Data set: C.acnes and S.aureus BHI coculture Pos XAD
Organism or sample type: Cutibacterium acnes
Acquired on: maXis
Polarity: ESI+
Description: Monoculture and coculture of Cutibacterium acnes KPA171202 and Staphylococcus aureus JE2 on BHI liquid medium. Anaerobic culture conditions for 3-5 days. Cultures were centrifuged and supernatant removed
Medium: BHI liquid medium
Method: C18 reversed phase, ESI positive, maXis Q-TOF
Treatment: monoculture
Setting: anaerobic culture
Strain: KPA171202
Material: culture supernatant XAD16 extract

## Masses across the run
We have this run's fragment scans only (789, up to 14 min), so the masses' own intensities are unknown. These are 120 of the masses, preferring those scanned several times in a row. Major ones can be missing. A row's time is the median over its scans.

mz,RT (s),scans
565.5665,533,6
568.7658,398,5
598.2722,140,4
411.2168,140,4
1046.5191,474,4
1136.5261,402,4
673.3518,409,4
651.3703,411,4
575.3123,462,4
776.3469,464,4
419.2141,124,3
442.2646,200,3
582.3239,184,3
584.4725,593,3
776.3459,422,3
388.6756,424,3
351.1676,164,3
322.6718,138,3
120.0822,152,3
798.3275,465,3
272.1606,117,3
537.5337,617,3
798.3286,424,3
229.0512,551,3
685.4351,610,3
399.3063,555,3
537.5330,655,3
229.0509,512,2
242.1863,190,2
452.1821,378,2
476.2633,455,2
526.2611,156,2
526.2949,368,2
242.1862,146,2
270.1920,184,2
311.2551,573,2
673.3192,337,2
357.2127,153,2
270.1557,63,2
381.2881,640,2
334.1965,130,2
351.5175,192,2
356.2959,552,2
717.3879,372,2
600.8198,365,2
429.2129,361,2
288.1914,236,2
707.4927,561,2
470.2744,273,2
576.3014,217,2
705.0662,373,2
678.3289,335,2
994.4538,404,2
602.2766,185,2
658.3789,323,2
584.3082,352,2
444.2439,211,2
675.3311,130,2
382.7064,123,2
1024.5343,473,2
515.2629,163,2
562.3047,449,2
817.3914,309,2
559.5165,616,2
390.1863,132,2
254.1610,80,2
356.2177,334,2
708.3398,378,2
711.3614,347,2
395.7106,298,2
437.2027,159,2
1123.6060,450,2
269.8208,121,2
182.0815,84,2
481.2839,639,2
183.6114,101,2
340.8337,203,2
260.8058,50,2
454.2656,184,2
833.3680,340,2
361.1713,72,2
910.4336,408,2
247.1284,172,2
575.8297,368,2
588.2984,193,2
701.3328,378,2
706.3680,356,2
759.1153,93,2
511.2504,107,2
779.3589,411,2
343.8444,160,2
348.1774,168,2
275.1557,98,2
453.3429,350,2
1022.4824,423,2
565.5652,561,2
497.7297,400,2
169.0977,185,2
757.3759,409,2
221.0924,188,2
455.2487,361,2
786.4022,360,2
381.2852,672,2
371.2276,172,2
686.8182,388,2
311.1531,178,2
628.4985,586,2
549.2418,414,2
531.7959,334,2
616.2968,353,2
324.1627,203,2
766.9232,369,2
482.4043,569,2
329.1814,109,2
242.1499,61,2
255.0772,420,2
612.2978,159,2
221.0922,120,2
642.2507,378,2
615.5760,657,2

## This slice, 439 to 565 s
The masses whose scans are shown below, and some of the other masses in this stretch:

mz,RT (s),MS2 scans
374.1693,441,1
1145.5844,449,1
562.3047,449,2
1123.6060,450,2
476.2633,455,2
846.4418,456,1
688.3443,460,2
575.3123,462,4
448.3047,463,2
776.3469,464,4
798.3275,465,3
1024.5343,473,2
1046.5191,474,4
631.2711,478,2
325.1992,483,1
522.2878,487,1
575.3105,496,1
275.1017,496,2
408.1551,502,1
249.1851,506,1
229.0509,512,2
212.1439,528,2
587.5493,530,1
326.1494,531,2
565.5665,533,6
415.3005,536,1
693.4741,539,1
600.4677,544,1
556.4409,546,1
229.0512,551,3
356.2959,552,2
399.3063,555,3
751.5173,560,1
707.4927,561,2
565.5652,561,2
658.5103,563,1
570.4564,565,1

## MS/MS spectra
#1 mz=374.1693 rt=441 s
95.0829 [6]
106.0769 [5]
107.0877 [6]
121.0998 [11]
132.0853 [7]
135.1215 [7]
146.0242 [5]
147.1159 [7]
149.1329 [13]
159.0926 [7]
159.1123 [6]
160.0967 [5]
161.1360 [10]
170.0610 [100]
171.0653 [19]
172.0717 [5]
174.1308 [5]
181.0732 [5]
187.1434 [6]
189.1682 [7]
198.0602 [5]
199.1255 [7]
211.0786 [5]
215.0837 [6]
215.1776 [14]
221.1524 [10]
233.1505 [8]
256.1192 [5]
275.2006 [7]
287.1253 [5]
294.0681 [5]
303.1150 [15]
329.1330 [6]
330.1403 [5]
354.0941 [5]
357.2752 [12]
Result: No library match. No confident formula. By mass alone: 160.0967 C7H14NO3+, 149.1329 C11H17+, 147.1159 C11H15+.

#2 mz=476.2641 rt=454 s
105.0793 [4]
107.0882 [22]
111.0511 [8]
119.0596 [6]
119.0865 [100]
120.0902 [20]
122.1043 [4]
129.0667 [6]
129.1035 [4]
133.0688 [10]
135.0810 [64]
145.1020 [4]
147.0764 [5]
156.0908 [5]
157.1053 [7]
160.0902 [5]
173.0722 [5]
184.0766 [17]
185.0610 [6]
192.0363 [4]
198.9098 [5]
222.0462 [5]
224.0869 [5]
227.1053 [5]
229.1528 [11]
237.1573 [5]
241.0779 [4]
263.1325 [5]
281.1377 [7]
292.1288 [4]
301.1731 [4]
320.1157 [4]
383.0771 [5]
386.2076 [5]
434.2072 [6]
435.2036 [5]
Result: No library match. No confident formula. By mass alone: 135.0810 C9H11O+, 119.0596 C7H7N2+.

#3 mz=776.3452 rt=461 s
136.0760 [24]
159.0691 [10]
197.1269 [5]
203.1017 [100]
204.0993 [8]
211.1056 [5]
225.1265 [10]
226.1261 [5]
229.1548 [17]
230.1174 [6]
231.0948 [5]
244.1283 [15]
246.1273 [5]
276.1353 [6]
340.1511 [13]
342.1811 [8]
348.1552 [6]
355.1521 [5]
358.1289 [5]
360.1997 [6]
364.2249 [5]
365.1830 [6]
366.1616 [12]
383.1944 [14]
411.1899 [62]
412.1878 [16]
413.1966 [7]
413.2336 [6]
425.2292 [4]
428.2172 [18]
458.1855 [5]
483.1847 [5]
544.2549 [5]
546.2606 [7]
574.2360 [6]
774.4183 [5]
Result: Ion C35H50N7O13+, likely [M+H]+ of C35H49N7O13; structure open. (p = 0.83). Class: Polypeptides.
Peak formulas, by exact mass:
- 366.1616 = C12H24N5O8+
- 342.1811 = C19H24N3O3+
- 246.1273 = C18H16N+
- 230.1174 = C14H16NO2+
- 229.1548 = C11H21N2O3+
- 225.1265 = C16H17O+
- 204.0993 = C8H10N7+
- 203.1017 = C8H15N2O4+
- 197.1269 = C10H17N2O2+
- 136.0760 = C8H10NO+

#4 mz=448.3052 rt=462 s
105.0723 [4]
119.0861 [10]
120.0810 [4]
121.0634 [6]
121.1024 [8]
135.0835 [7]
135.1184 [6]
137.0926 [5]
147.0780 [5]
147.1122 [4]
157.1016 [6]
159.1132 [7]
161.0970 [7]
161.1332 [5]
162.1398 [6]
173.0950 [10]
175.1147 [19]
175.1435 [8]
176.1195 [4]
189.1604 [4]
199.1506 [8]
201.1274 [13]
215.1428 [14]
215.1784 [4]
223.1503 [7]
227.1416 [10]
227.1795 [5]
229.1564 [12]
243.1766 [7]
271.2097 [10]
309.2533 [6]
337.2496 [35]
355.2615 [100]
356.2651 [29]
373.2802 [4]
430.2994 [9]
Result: Ion formula C26H42NO5+; adduct and structure open. (p = 0.95). Class: Steroids and steroid derivatives. This scan alone may not settle the call.
Peak formulas, by exact mass:
- 355.2615 = C24H35O2+ (C2H7NO3 lost)
- 337.2496 = C24H33O+
- 227.1795 = C17H23+
- 227.1416 = C16H19O+
- 215.1784 = C16H23+
- 215.1428 = C15H19O+
- 201.1274 = C14H17O+
- 173.0950 = C12H13O+
- 157.1016 = C12H13+
- 121.0634 = C8H9O+
- 120.0810 = C8H10N+
- 119.0861 = C9H11+

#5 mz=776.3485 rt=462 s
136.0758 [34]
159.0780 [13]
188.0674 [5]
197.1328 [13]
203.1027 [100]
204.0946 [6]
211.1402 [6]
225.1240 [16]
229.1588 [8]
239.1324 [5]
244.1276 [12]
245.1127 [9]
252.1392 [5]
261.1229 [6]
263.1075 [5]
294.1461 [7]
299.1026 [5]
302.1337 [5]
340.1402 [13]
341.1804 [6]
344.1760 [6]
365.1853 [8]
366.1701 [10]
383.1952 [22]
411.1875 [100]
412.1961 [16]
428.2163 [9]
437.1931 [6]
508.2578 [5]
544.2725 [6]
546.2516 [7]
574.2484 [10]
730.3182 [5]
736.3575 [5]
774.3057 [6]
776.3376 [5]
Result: Ion C35H50N7O13+, likely [M+H]+ of C35H49N7O13; structure open. (p = 0.84). Class: Polypeptides.
Peak formulas, by exact mass:
- 776.3376 = precursor
- 365.1853 = C22H25N2O3+
- 340.1402 = C17H18N5O3+
- 263.1075 = C7H15N6O5+
- 261.1229 = C14H17N2O3+
- 244.1276 = C10H18N3O4+
- 229.1588 = C16H21O+
- 225.1240 = C11H17N2O3+
- 211.1402 = C6H19N4O4+
- 197.1328 = C15H17+
- 188.0674 = C7H6N7+
- 159.0780 = C9H9N3+•
- 136.0758 = C8H10NO+

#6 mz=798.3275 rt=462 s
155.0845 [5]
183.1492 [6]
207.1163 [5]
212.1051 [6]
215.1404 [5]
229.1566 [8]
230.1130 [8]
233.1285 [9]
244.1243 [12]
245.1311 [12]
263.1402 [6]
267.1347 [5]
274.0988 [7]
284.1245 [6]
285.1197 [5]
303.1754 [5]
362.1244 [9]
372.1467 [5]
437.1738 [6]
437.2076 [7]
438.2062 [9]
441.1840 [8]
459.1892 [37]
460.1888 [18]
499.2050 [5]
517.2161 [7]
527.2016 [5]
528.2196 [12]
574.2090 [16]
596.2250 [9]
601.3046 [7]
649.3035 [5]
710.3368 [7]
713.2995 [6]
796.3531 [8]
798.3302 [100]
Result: Comes out with scan 3, and the two masses fit one molecule, C35H49N7O13, as [M+H]+ there and [M+Na]+ here. So this ion is probably C35H49N7NaO13+.
Peak formulas, by exact mass:
- 798.3302 = precursor
- 263.1402 = C17H20NaO+
- 244.1243 = C5H18N5O6+
- 215.1404 = C13H20NaO+
- 207.1163 = C16H15+
- 183.1492 = C10H19N2O+
- 155.0845 = C12H11+

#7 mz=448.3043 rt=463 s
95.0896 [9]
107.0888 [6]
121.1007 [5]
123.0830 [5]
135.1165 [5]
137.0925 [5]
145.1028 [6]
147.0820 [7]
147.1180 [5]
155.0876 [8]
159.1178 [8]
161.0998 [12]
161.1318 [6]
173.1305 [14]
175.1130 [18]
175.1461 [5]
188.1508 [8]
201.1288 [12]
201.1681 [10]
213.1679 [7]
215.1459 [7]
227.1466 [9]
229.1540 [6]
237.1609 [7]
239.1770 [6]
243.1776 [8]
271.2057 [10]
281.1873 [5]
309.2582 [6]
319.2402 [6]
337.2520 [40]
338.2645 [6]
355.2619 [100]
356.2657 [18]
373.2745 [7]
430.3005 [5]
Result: Ion formula C26H42NO5+; adduct and structure open. (p = 0.95). Class: Steroids and steroid derivatives. This scan alone may not settle the call.
Peak formulas, by exact mass:
- 373.2745 = C24H37O3+ (C2H5NO2 lost)
- 355.2619 = C24H35O2+ (C2H7NO3 lost)
- 337.2520 = C24H33O+
- 319.2402 = C24H31+
- 309.2582 = C23H33+
- 271.2057 = C19H27O+
- 161.1318 = C12H17+
- 135.1165 = C10H15+
- 121.1007 = C9H13+

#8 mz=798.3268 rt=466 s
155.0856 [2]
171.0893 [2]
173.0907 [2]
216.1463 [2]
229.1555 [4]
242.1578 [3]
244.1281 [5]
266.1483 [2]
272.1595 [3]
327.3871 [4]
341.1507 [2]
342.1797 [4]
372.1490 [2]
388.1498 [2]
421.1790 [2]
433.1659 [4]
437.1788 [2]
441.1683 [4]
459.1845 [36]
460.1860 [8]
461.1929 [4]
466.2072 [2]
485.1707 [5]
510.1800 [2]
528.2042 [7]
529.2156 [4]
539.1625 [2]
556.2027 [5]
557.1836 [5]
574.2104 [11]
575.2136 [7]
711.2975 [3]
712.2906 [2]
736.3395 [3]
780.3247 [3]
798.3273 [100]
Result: Comes out with scan 3, and together they fit one molecule, C35H49N7O13, as [M+H]+ there and [M+Na]+ here. So this ion is probably C35H49N7NaO13+.
Peak formulas, by exact mass:
- 798.3273 = precursor
- 229.1555 = C14H22NaO+
- 216.1463 = C11H19N3Na+
- 173.0907 = C7H13N2O3+
- 171.0893 = C9H12N2Na+
- 155.0856 = C12H11+

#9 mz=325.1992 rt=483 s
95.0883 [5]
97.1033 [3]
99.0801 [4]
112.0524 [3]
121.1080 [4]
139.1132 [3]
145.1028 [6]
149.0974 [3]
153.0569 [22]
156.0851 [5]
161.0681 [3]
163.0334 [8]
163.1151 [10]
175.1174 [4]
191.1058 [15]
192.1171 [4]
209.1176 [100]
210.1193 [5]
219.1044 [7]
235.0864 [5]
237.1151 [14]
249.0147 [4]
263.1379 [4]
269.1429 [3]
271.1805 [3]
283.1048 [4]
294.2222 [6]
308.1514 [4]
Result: Ion C18H29O5+, likely [M+H]+ of C18H28O5; structure open. This scan alone may not settle the call. (p = 0.77).
Peak formulas, by exact mass:
- 209.1176 = C12H17O3+
- 191.1058 = C12H15O2+

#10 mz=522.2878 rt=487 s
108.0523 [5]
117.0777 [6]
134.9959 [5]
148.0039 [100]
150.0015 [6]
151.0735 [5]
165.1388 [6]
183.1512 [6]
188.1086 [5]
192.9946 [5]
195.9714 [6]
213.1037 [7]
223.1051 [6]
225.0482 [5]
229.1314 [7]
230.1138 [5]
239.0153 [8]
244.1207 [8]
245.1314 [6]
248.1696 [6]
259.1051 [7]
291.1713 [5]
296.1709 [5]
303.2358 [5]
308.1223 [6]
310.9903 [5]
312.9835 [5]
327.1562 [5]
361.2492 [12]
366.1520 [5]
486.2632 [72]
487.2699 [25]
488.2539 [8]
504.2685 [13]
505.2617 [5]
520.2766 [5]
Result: Ion formula probably C26H45NNaO6S+. (p = 0.87). Class: Steroids and steroid derivatives.
Peak formulas, by exact mass:
- 303.2358 = C17H35O2S+
- 230.1138 = C12H17NNaO2+
- 192.9946 = C9H5O3S+
- 188.1086 = C9H18NOS+
- 151.0735 = C7H12NaO2+
- 148.0039 = C2H7NNaO3S+
Structure candidates for C26H45NO6S [M+Na]+, most likely first:
- Taurodeoxycholic acid, CC(CCC(=O)NCCS(=O)(=O)O)C1CCC2C3CCC4CC(O)CCC4(C)C3CC(O)C12C: 0.10
- something else: 0.90

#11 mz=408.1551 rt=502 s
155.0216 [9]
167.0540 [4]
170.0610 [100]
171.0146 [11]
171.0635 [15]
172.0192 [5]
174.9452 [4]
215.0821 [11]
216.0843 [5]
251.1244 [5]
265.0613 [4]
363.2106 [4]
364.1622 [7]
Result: Ion C22H22N3O5+, likely [M+H]+ of C22H21N3O5; structure open.

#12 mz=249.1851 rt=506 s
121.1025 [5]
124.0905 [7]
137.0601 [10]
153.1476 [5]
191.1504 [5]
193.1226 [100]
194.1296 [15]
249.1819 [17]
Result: [M+H]+ of C16H24O2, probably 3',5'-Bis(tert-butyl)-4'-hydroxyacetophenone, CC(=O)c1cc(C(C)(C)C)c(O)c(C(C)(C)C)c1. (p = 0.85).
Peak formulas, by exact mass:
- 249.1819 = precursor
- 194.1296 = C12H18O2+•
- 193.1226 = C12H17O2+ (*c1cc(C(C)=O)cc(C(C)(C)C)c1O)
- 137.0601 = C8H9O2+
Structure candidates for C16H24O2 [M+H]+, most likely first:
- 3',5'-Bis(tert-butyl)-4'-hydroxyacetophenone, CC(=O)c1cc(C(C)(C)C)c(O)c(C(C)(C)C)c1: 0.85
- 1-(3,5-dibutyl-4-hydroxyphenyl)ethanone, CCCCc1cc(C(C)=O)cc(CCCC)c1O: 0.04
- something else: 0.11

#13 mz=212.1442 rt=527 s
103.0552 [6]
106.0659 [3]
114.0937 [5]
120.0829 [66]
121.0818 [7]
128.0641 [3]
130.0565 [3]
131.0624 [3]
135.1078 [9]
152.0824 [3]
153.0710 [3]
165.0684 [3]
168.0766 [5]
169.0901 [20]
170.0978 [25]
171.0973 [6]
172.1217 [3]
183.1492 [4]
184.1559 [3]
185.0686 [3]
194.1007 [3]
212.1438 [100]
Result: Ion formula C15H18N+; adduct and structure open. This scan alone may not settle the call.

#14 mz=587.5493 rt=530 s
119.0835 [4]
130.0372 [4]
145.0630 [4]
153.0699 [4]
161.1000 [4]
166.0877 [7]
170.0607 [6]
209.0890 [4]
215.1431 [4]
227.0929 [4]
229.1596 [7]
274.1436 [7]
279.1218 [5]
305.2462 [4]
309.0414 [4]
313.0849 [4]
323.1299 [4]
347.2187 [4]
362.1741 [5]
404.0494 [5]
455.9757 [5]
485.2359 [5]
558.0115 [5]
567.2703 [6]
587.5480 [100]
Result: Ion formula probably C36H72N2NaO2+. This ion alone may not settle the call.

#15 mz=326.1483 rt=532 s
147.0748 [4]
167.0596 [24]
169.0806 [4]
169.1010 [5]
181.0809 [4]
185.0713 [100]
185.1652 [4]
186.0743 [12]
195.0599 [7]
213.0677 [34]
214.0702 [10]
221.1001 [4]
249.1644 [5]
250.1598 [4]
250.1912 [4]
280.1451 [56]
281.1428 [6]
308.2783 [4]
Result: Ion C18H20N3O3+, likely [M+H]+ of C18H19N3O3; structure open. This scan alone may not settle the call. (p = 0.90).
Peak formulas, by exact mass:
- 280.1451 = C17H18N3O+ (CH2O2 lost)
- 185.0713 = C11H9N2O+
- 169.1010 = C13H13+
- 167.0596 = C11H7N2+
Structure candidates for C18H19N3O3 [M+H]+, most likely first:
- CCC(C)C(NC(=O)c1cc2c(cn1)[nH]c1ccccc12)C(=O)O: 0.10
- CCC(C)C(NC(=O)c1nccc2c1[nH]c1ccccc12)C(=O)O (in silico): 0.09
- CC(C)CC(NC(=O)c1cc2c(cn1)[nH]c1ccccc12)C(=O)O: 0.04
- something else: 0.77

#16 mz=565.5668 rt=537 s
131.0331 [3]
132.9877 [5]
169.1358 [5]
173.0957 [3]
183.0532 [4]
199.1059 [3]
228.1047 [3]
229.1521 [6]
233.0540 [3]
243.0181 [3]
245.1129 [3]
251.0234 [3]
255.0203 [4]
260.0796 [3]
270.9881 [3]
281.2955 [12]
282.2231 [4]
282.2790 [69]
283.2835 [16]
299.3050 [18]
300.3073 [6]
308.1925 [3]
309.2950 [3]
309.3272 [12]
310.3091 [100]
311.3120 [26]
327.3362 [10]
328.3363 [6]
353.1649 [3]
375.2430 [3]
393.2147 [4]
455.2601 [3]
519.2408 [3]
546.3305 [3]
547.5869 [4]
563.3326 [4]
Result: Tentatively N-[2-(hexadecanoylamino)ethyl]octadecanamide, CCCCCCCCCCCCCCCCCC(=O)NCCNC(=O)CCCCCCCCCCCCCCC or a related isomer (C36H72N2O2, [M+H]+). This scan alone may not settle the call. (p = 0.69).
Peak formulas, by exact mass:
- 327.3362 = C20H43N2O+
- 310.3091 = C20H40NO+
- 309.3272 = C20H41N2+
- 299.3050 = C18H39N2O+
- 282.2790 = C18H36NO+
- 281.2955 = C18H37N2+

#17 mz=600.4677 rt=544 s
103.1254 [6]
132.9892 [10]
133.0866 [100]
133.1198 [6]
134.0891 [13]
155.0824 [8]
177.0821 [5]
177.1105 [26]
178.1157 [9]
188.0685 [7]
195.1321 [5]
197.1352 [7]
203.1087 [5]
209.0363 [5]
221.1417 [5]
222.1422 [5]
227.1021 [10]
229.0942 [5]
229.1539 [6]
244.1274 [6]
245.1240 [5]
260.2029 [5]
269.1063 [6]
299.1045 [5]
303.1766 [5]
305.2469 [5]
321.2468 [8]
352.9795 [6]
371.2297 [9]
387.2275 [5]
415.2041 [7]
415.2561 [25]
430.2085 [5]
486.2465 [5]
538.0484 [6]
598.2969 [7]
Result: Ion formula C30H66NO10+; adduct and structure open. This scan alone may not settle the call.

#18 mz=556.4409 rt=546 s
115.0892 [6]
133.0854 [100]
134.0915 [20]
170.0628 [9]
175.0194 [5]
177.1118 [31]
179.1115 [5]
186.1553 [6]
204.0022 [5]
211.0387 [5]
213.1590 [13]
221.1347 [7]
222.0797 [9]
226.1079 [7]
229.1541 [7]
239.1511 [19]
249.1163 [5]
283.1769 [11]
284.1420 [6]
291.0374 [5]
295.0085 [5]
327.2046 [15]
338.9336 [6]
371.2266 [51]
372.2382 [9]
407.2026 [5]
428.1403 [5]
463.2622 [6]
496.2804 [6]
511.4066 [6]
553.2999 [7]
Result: Ion C28H62NO9+, likely [M+NH4]+ of C28H58O9; structure open. This scan alone may not settle the call. (p = 0.85).
Peak formulas, by exact mass:
- 371.2266 = C16H35O9+
- 283.1769 = C15H25NO4+•
- 239.1511 = C13H21NO3+•
- 226.1079 = C11H16NO4+
- 177.1118 = C8H17O4+
- 133.0854 = C6H13O3+
Structure candidates for C28H58O9 [M+NH4]+, most likely first:
- Octaethylene glycol monododecyl ether, CCCCCCCCCCCCOCCOCCOCCOCCOCCOCCOCCOCCO: 0.38
- something else: 0.62

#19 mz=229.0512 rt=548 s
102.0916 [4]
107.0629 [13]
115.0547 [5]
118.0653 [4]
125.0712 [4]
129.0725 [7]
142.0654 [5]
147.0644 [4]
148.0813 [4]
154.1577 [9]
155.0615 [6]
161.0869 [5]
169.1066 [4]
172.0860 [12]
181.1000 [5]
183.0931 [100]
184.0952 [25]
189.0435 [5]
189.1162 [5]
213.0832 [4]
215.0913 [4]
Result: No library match. No confident formula. By mass alone: 142.0654 C10H8N+, 115.0547 C9H7+.

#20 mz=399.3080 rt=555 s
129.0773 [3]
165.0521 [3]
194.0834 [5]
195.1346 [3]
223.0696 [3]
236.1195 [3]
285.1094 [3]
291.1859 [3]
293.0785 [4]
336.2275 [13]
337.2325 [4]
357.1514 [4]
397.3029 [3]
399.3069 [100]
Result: Ion formula probably C21H44NaO5+. This ion alone may not settle the call.

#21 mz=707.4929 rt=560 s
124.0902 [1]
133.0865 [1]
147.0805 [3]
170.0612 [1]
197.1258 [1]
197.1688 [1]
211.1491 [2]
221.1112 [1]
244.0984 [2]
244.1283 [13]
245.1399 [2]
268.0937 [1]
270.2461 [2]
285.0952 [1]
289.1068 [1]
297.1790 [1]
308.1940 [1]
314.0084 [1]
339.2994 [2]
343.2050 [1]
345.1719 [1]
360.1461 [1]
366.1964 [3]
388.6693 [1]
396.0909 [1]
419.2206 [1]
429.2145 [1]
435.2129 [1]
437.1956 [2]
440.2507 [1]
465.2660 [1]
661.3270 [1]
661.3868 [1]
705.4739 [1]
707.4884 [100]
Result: Ion formula probably C35H72NaO12+. This ion alone may not settle the call. (p = 0.61).
Peak formulas, by exact mass:
- 707.4884 = precursor
- 465.2660 = C20H42NaO10+
- 437.1956 = C17H34NaO11+
- 147.0805 = C10H11O+
- 133.0865 = C6H13O3+

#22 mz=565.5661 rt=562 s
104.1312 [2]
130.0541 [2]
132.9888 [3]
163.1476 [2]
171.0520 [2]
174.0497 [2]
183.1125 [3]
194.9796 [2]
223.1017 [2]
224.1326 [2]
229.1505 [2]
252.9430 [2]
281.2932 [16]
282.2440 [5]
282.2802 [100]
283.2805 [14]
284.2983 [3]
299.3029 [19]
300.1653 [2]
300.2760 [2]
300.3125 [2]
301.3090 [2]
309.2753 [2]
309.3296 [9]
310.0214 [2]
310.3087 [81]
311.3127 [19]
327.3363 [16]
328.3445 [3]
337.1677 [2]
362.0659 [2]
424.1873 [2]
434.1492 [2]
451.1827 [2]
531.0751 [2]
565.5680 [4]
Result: Ion formula C36H73N2O2+; adduct and structure open. This scan alone may not settle the call.

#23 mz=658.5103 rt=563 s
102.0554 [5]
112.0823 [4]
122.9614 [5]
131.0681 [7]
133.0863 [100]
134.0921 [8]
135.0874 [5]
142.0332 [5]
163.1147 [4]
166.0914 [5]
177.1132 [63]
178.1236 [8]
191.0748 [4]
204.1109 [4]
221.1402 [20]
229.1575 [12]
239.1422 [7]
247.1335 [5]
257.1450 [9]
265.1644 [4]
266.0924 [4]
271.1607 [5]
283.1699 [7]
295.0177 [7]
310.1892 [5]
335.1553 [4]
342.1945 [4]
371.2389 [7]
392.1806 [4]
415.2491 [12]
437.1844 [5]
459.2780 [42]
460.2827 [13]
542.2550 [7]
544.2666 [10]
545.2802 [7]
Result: Ion formula probably C33H72NO11+. This scan alone may not settle the call. (p = 0.72).
Peak formulas, by exact mass:
- 459.2780 = C20H43O11+
- 283.1699 = C19H23O2+
- 265.1644 = C12H25O6+
- 247.1335 = C15H19O3+
- 239.1422 = C17H19O+
- 229.1575 = C16H21O+
- 221.1402 = C13H19NO2+•
- 177.1132 = C11H15NO+•
- 133.0863 = C6H13O3+

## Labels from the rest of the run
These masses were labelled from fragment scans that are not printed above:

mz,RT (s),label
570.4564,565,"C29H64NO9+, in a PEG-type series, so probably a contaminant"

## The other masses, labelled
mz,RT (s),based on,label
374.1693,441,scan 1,unknown
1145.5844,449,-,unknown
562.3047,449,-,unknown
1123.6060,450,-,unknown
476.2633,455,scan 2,unknown
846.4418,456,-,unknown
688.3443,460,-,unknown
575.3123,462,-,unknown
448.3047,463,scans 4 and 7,probably C26H42NO5+
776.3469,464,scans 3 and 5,probably C35H49N7O13 [M+H]+
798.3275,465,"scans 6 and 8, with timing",probably [M+Na]+ of the molecule that gives 776.3469 (C35H49N7O13)
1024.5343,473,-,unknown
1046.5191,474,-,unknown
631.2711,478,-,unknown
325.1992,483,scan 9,probably C18H28O5 [M+H]+
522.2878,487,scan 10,tentatively C26H45NNaO6S+
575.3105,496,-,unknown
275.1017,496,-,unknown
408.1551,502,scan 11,probably C22H21N3O5 [M+H]+
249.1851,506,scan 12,"likely 3',5'-Bis(tert-butyl)-4'-hydroxyacetophenone, C16H24O2 [M+H]+, usually a lab contaminant"
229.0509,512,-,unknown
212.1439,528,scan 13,probably C15H18N+
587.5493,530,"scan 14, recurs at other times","tentatively C36H72N2NaO2+ (perhaps background, or a peak's tail)"
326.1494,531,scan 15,probably C18H19N3O3 [M+H]+
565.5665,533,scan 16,"tentatively N-[2-(hexadecanoylamino)ethyl]octadecanamide or an isomer, C36H72N2O2 [M+H]+, usually a lab contaminant"
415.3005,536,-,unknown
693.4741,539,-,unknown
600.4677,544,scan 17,probably C30H66NO10+
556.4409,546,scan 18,probably C28H58O9 [M+NH4]+
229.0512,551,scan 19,unknown
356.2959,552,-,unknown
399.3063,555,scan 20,tentatively C21H44NaO5+
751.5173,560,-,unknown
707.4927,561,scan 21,tentatively C35H72NaO12+
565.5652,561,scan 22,probably C36H73N2O2+
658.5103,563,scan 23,tentatively C33H72NO11+

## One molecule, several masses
- At 464 s, 2 masses probably come from one molecule, C35H49N7O13: 776.3469 [M+H]+ and 798.3275 [M+Na]+.